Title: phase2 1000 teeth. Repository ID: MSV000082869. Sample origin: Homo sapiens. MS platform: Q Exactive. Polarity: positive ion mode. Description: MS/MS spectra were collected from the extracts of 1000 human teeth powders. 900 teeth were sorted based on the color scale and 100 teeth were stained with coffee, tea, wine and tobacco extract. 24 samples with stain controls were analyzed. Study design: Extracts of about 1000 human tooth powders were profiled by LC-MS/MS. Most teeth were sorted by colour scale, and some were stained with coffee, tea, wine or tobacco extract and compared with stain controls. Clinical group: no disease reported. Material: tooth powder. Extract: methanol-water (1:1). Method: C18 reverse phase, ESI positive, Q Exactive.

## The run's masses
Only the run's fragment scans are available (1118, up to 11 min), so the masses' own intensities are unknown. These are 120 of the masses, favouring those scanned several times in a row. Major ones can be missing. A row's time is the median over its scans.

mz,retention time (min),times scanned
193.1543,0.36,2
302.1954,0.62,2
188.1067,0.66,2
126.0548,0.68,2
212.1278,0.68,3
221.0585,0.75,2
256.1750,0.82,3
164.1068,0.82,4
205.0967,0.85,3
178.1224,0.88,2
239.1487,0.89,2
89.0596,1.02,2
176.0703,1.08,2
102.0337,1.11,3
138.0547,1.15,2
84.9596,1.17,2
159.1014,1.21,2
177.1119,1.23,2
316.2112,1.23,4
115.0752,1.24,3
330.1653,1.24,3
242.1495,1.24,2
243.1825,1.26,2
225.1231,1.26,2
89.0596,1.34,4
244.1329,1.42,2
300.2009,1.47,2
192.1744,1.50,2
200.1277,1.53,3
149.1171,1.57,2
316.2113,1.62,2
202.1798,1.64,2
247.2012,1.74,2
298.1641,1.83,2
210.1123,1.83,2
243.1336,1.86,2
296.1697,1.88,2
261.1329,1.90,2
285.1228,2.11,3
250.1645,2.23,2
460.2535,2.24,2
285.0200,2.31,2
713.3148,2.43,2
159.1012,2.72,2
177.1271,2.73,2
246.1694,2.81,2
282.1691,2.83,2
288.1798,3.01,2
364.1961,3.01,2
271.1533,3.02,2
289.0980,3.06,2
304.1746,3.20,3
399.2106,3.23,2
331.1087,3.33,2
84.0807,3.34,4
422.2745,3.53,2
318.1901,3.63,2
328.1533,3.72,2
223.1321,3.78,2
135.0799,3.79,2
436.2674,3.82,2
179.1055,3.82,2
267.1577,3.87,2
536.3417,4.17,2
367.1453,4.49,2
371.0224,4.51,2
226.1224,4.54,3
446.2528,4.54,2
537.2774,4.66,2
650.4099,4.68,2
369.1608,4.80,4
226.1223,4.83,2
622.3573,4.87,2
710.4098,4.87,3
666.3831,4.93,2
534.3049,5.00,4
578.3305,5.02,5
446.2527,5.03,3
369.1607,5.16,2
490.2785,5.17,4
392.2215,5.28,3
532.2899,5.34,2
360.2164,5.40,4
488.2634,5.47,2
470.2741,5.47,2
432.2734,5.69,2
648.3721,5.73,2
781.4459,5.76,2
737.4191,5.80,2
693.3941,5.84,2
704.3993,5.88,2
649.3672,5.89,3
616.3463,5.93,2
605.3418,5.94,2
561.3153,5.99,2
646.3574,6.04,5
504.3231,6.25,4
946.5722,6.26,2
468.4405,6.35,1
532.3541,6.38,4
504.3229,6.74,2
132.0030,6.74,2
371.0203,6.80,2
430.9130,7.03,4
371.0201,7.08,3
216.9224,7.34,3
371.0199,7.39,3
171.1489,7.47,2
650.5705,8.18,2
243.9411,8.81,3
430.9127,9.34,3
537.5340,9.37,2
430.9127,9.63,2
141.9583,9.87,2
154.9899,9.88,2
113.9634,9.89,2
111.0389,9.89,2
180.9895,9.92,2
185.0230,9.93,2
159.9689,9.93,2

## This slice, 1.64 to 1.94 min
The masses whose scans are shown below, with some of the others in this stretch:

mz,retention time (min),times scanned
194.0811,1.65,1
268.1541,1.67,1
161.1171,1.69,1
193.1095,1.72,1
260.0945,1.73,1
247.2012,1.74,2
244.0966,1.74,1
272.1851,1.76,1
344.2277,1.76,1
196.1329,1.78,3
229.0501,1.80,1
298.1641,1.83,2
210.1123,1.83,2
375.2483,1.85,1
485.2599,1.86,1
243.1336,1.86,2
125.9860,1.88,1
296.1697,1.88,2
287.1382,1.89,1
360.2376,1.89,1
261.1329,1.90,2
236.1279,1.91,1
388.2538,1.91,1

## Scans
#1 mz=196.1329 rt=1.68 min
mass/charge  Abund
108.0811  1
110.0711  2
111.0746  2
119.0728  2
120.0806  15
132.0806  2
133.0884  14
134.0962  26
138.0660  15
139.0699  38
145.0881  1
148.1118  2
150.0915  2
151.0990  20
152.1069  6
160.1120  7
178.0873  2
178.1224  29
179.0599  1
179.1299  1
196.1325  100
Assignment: Ion formula C11H18NO2+; adduct and structure open. (p = 1.00). Class: Benzene and substituted derivatives.
Peak assignments: 120.0806 = C8H10N+ loss of C3H8O2 | 132.0806 = C9H10N+ | 134.0962 = C9H12N+ loss of C2H6O2 | 148.1118 = C10H14N+ loss of CH4O2 | 150.0915 = C9H12NO+ loss of C2H6O | 151.0990 = C9H13NO+• | 152.1069 = C9H14NO+ loss of C2H4O | 160.1120 = C11H14N+ loss of 2 H2O | 178.1224 = C11H16NO+ loss of H2O | 196.1325 = C11H18NO2+ (precursor)

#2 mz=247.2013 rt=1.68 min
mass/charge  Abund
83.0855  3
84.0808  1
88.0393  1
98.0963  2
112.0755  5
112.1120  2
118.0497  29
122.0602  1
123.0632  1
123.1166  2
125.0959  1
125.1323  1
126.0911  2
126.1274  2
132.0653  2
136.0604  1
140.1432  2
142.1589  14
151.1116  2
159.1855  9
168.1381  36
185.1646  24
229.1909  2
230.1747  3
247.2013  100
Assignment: Likely formula C12H26N2O3 ([M+H]+, ion C12H27N2O3+). (p = 0.85).
Chance of each structure for C12H26N2O3 [M+H]+: NCCCCCCCCCNC(=O)OCCO (in silico) (0.13) | none of these (0.87)
Peak assignments: 83.0855 = C6H11+ | 98.0963 = C6H12N+ | 112.0755 = C6H10NO+ | 112.1120 = C7H14N+ | 118.0497 = C4H8NO3+ | 123.1166 = C9H15+ | 126.0911 = C7H12NO+ | 126.1274 = C8H16N+ | 132.0653 = C5H10NO3+ | 140.1432 = C9H18N+ | 142.1589 = C9H20N+ | 151.1116 = C10H15O+ | 159.1855 = C9H23N2+ loss of C3H4O3 | 168.1381 = C10H18NO+ | 185.1646 = C10H21N2O+ loss of C2H6O2 | 229.1909 = C12H25N2O2+ loss of H2O | 230.1747 = C12H24NO3+ loss of NH3 | 247.2013 = C12H27N2O3+ (precursor)

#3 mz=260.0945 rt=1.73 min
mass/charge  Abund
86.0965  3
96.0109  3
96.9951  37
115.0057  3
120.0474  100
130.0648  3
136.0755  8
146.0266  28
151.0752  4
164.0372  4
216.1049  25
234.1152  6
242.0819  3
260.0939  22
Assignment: Likely formula C11H17NO4S ([M+H]+, ion C11H18NO4S+). (p = 0.81).
Peak assignments: 96.9951 = CH5O3S+ | 120.0474 = C4H10NOS+ | 136.0755 = C8H10NO+ | 146.0266 = C5H8NO2S+ | 164.0372 = C5H10NO3S+ loss of C6H8O | 216.1049 = C10H18NO2S+ loss of CO2 | 260.0939 = C11H18NO4S+ (precursor)

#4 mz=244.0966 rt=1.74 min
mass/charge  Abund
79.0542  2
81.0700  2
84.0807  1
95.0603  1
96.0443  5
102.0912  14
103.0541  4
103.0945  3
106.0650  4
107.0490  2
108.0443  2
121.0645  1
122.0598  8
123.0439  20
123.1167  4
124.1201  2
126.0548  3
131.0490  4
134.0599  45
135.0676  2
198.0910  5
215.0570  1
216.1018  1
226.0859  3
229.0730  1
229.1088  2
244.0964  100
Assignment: Likely formula C14H13NO3 ([M+H]+, ion C14H14NO3+). (p = 0.76).
Peak assignments: 81.0700 = C6H9+ | 96.0443 = C5H6NO+ | 103.0541 = C8H7+ | 106.0650 = C7H8N+ | 107.0490 = C7H7O+ | 108.0443 = C6H6NO+ | 122.0598 = C7H8NO+ | 123.0439 = C7H7O2+ | 126.0548 = C6H8NO2+ | 131.0490 = C9H7O+ | 134.0599 = C8H8NO+ | 198.0910 = C13H12NO+ loss of CH2O2 | 226.0859 = C14H12NO2+ loss of H2O | 244.0964 = C14H14NO3+ (precursor)

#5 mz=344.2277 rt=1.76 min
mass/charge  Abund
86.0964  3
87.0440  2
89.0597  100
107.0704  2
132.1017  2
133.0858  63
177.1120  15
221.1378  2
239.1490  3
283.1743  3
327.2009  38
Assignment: [M+NH4]+ of C14H30O8: heptaethylene glycol, OCCOCCOCCOCCOCCOCCOCCO. (p = 0.96).
Chance of each structure for C14H30O8 [M+NH4]+: heptaethylene glycol, OCCOCCOCCOCCOCCOCCOCCO (0.96) | none of these (0.04)
Peak assignments: 89.0597 = C4H9O2+ (piece *CCOCCO) | 133.0858 = C6H13O3+ (piece *CCOCCOCCO) | 177.1120 = C8H17O4+ (piece *CCOCCOCCOCCO) | 327.2009 = C14H31O8+ loss of NH3

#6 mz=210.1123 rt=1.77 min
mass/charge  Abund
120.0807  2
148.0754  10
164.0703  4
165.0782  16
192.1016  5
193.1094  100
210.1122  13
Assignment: Likely formula C11H15NO3 ([M+H]+, ion C11H16NO3+). (p = 0.86).
Peak assignments: 148.0754 = C9H10NO+ loss of C2H6O2 | 165.0782 = C9H11NO2+• | 192.1016 = C11H14NO2+ loss of H2O | 193.1094 = C11H15NO2+• | 210.1122 = C11H16NO3+ (precursor)

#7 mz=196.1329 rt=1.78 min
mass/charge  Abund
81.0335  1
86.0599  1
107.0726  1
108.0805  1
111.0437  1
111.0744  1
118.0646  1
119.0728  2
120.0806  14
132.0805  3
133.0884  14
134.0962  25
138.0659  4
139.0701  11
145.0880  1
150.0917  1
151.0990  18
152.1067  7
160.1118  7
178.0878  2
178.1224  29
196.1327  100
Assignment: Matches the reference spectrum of 2,2'-[(4-Methylphenyl)imino]diethanol. Formula C11H17NO2, ion [M+H]+, structure Cc1ccc(N(CCO)CCO)cc1.
Peak assignments: 108.0805 = C7H10N+ loss of C4H8O2 | 118.0646 = C8H8N+ | 120.0806 = C8H10N+ loss of C3H8O2 | 132.0805 = C9H10N+ | 134.0962 = C9H12N+ loss of C2H6O2 | 150.0917 = C9H12NO+ loss of C2H6O | 151.0990 = C9H13NO+• | 152.1067 = C9H14NO+ loss of C2H4O | 160.1118 = C11H14N+ loss of 2 H2O | 178.1224 = C11H16NO+ loss of H2O | 196.1327 = C11H18NO2+ (precursor)

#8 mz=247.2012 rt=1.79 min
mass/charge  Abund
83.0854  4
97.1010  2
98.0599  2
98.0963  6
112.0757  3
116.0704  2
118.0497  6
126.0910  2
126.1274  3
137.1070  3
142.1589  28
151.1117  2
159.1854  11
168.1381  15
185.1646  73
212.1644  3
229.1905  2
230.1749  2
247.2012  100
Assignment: Likely formula C12H26N2O3 ([M+H]+, ion C12H27N2O3+). (p = 0.86).
Chance of each structure for C12H26N2O3 [M+H]+: NCCCCCCCCCNC(=O)OCCO (in silico) (0.13) | none of these (0.87)
Peak assignments: 83.0854 = C6H11+ | 98.0963 = C6H12N+ | 112.0757 = C6H10NO+ | 118.0497 = C4H8NO3+ | 126.1274 = C8H16N+ | 142.1589 = C9H20N+ | 159.1854 = C9H23N2+ loss of C3H4O3 | 168.1381 = C10H18NO+ | 185.1646 = C10H21N2O+ loss of C2H6O2 | 247.2012 = C12H27N2O3+ (precursor)

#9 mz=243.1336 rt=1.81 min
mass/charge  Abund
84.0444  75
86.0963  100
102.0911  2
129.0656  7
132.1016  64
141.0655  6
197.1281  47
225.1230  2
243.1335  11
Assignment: Ion formula C11H19N2O4+; adduct and structure open. (p = 1.00).
Peak assignments: 84.0444 = C4H6NO+ | 86.0963 = C5H12N+ | 129.0656 = C5H9N2O2+ | 132.1016 = C6H14NO2+ | 141.0655 = C6H9N2O2+ | 197.1281 = C10H17N2O2+ loss of CH2O2 | 243.1335 = C11H19N2O4+ (precursor)

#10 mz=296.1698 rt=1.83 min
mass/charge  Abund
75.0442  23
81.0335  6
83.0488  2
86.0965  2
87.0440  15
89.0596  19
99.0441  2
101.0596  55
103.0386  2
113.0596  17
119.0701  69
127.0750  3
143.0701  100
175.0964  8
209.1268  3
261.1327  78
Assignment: Likely formula C12H22O7 ([M+NH4]+, ion C12H26NO7+). (p = 0.99).
Peak assignments: 75.0442 = C3H7O2+ | 81.0335 = C5H5O+ | 87.0440 = C4H7O2+ | 89.0596 = C4H9O2+ | 101.0596 = C5H9O2+ | 113.0596 = C6H9O2+ | 119.0701 = C5H11O3+ | 143.0701 = C7H11O3+ | 175.0964 = C8H15O4+ | 261.1327 = C12H21O6+ loss of H2O + NH3

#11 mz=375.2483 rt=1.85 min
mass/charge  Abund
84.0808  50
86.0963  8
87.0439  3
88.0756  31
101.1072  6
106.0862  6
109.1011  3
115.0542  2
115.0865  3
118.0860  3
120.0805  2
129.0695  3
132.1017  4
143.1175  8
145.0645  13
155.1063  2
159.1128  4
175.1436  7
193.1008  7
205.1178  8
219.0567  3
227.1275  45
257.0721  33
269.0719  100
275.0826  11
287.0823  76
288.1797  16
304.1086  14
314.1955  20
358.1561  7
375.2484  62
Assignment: Best ion formula, uncertain: C18H35N2O6+. Another ion of the same compound would help confirm this.

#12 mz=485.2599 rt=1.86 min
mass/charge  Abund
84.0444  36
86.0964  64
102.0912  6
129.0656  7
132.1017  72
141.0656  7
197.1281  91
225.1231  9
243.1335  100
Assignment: Best ion formula, uncertain: C22H37N4O8+. (p = 0.90).
Peak assignments: 84.0444 = C4H6NO+ | 86.0964 = C5H12N+ | 102.0912 = C5H12NO+ | 129.0656 = C5H9N2O2+ | 132.1017 = C6H14NO2+ | 141.0656 = C6H9N2O2+ | 197.1281 = C10H17N2O2+ | 225.1231 = C11H17N2O3+ | 243.1335 = C11H19N2O4+

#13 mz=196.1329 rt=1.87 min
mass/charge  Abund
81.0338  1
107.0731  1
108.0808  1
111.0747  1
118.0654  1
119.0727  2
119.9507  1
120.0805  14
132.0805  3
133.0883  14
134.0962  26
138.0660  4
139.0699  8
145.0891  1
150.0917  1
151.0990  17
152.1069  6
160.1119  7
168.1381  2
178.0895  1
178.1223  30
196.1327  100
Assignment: 2,2'-[(4-Methylphenyl)imino]diethanol, C11H17NO2, [M+H]+, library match (level 2). SMILES c1cc(N(CCO)CCO)ccc1C.
Peak assignments: 108.0808 = C7H10N+ loss of C4H8O2 | 118.0654 = C8H8N+ | 120.0805 = C8H10N+ loss of C3H8O2 | 132.0805 = C9H10N+ | 134.0962 = C9H12N+ loss of C2H6O2 | 150.0917 = C9H12NO+ loss of C2H6O | 151.0990 = C9H13NO+• | 152.1069 = C9H14NO+ loss of C2H4O | 160.1119 = C11H14N+ loss of 2 H2O | 178.1223 = C11H16NO+ loss of H2O | 196.1327 = C11H18NO2+ (precursor)

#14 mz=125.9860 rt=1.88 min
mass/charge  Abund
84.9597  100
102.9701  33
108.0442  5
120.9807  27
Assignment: Probably not a sample metabolite as such: calcium adduct ion, CaC3H4NO2+. (p = 0.65)

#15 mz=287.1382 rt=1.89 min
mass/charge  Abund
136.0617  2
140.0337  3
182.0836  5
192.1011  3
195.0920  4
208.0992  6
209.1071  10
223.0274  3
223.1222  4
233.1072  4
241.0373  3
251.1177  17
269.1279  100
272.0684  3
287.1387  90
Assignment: Likely formula C16H18N2O3 ([M+H]+, ion C16H19N2O3+). (p = 0.97).
Chance of each structure for C16H18N2O3 [M+H]+: OCC(O)C(O)CCc1nccc2c1[nH]c1ccccc12 (in silico) (0.11) | none of these (0.89)
Peak assignments: 195.0920 = C13H11N2+ loss of C3H8O3 | 209.1071 = C14H13N2+ loss of C2H6O3 | 251.1177 = C16H15N2O+ loss of 2 H2O | 269.1279 = C16H17N2O2+ loss of H2O | 287.1387 = C16H19N2O3+ (precursor)

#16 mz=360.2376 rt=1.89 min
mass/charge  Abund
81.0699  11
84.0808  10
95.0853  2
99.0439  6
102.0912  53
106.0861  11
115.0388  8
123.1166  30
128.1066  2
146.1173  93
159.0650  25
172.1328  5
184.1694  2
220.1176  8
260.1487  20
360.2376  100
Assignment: Ion formula C18H34NO6+; adduct and structure open. (p = 0.99).
Peak assignments: 81.0699 = C6H9+ | 84.0808 = C5H10N+ | 99.0439 = C5H7O2+ | 102.0912 = C5H12NO+ | 106.0861 = C4H12NO2+ | 115.0388 = C5H7O3+ | 123.1166 = C9H15+ | 146.1173 = C7H16NO2+ | 159.0650 = C7H11O4+ | 172.1328 = C9H18NO2+ | 220.1176 = C9H18NO5+ | 260.1487 = C12H22NO5+ | 360.2376 = C18H34NO6+ (precursor)

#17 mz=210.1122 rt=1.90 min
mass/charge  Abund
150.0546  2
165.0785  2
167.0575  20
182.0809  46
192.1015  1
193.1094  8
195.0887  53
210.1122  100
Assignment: Likely formula C11H15NO3 ([M+H]+, ion C11H16NO3+). (p = 0.99).
Chance of each structure for C11H15NO3 [M+H]+: CCOC(=O)c1ccc(N(C)C)c(O)c1 (in silico) (0.19) | none of these (0.81)
Peak assignments: 150.0546 = C8H8NO2+ loss of C3H8O | 167.0575 = C8H9NO3+• | 182.0809 = C9H12NO3+ loss of C2H4 | 193.1094 = C11H15NO2+• | 195.0887 = C10H13NO3+• | 210.1122 = C11H16NO3+ (precursor)

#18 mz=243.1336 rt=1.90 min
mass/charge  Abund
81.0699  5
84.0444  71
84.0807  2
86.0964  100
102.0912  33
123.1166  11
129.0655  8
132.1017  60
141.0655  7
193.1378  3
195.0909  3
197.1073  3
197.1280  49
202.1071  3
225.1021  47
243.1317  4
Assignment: Ion formula C11H19N2O4+; adduct and structure open. (p = 1.00). Class: Carboxylic acids and derivatives.
Peak assignments: 81.0699 = C6H9+ | 84.0444 = C4H6NO+ | 86.0964 = C5H12N+ | 102.0912 = C5H12NO+ | 123.1166 = C9H15+ | 129.0655 = C5H9N2O2+ | 132.1017 = C6H14NO2+ | 141.0655 = C6H9N2O2+ | 197.1280 = C10H17N2O2+ loss of CH2O2 | 243.1317 = C11H19N2O4+ (precursor)

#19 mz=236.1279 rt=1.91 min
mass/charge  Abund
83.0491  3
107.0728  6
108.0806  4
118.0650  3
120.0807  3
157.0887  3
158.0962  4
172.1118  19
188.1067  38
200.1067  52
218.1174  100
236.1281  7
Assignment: Likely formula C13H17NO3 ([M+H]+, ion C13H18NO3+). (p = 0.94).
Peak assignments: 108.0806 = C7H10N+ | 158.0962 = C11H12N+ loss of C2H6O3 | 172.1118 = C12H14N+ loss of CH2O2 + H2O | 188.1067 = C12H14NO+ loss of CH4O2 | 200.1067 = C13H14NO+ loss of 2 H2O | 218.1174 = C13H16NO2+ loss of H2O | 236.1281 = C13H18NO3+ (precursor)

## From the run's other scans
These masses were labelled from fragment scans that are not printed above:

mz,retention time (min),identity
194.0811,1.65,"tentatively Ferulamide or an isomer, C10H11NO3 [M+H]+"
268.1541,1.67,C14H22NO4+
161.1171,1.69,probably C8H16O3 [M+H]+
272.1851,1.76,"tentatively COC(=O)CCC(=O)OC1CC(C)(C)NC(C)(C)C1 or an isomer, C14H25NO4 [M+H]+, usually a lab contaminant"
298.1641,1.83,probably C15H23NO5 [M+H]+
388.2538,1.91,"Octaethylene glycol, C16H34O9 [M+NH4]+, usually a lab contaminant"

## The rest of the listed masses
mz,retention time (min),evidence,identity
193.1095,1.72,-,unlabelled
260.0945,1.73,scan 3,probably C11H17NO4S [M+H]+
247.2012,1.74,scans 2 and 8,probably C12H26N2O3 [M+H]+
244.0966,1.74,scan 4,probably C14H13NO3 [M+H]+
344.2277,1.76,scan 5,"heptaethylene glycol, C14H30O8 [M+NH4]+, usually a lab contaminant"
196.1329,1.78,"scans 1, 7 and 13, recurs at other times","putatively 2,2'-[(4-Methylphenyl)imino]diethanol, C11H17NO2 [M+H]+, usually a lab contaminant (perhaps background, or a peak's tail)"
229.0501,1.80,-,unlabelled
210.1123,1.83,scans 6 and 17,probably C11H15NO3 [M+H]+
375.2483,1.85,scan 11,tentatively C18H35N2O6+
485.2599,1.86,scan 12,tentatively C22H37N4O8+
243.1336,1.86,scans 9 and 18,C11H19N2O4+
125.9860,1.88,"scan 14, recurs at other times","probably a calcium adduct ion (perhaps background, or a peak's tail)"
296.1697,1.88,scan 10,probably C12H22O7 [M+NH4]+
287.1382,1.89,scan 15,probably C16H18N2O3 [M+H]+
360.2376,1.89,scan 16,C18H34NO6+
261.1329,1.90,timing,probably [M+H-H2O]+ of the molecule that gives 296.1697 (C12H22O7)
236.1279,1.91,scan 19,probably C13H17NO3 [M+H]+

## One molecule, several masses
- At 1.88 min, 2 masses probably come from one molecule, C12H22O7: 296.1697 [M+NH4]+ and 261.1329 [M+H-H2O]+.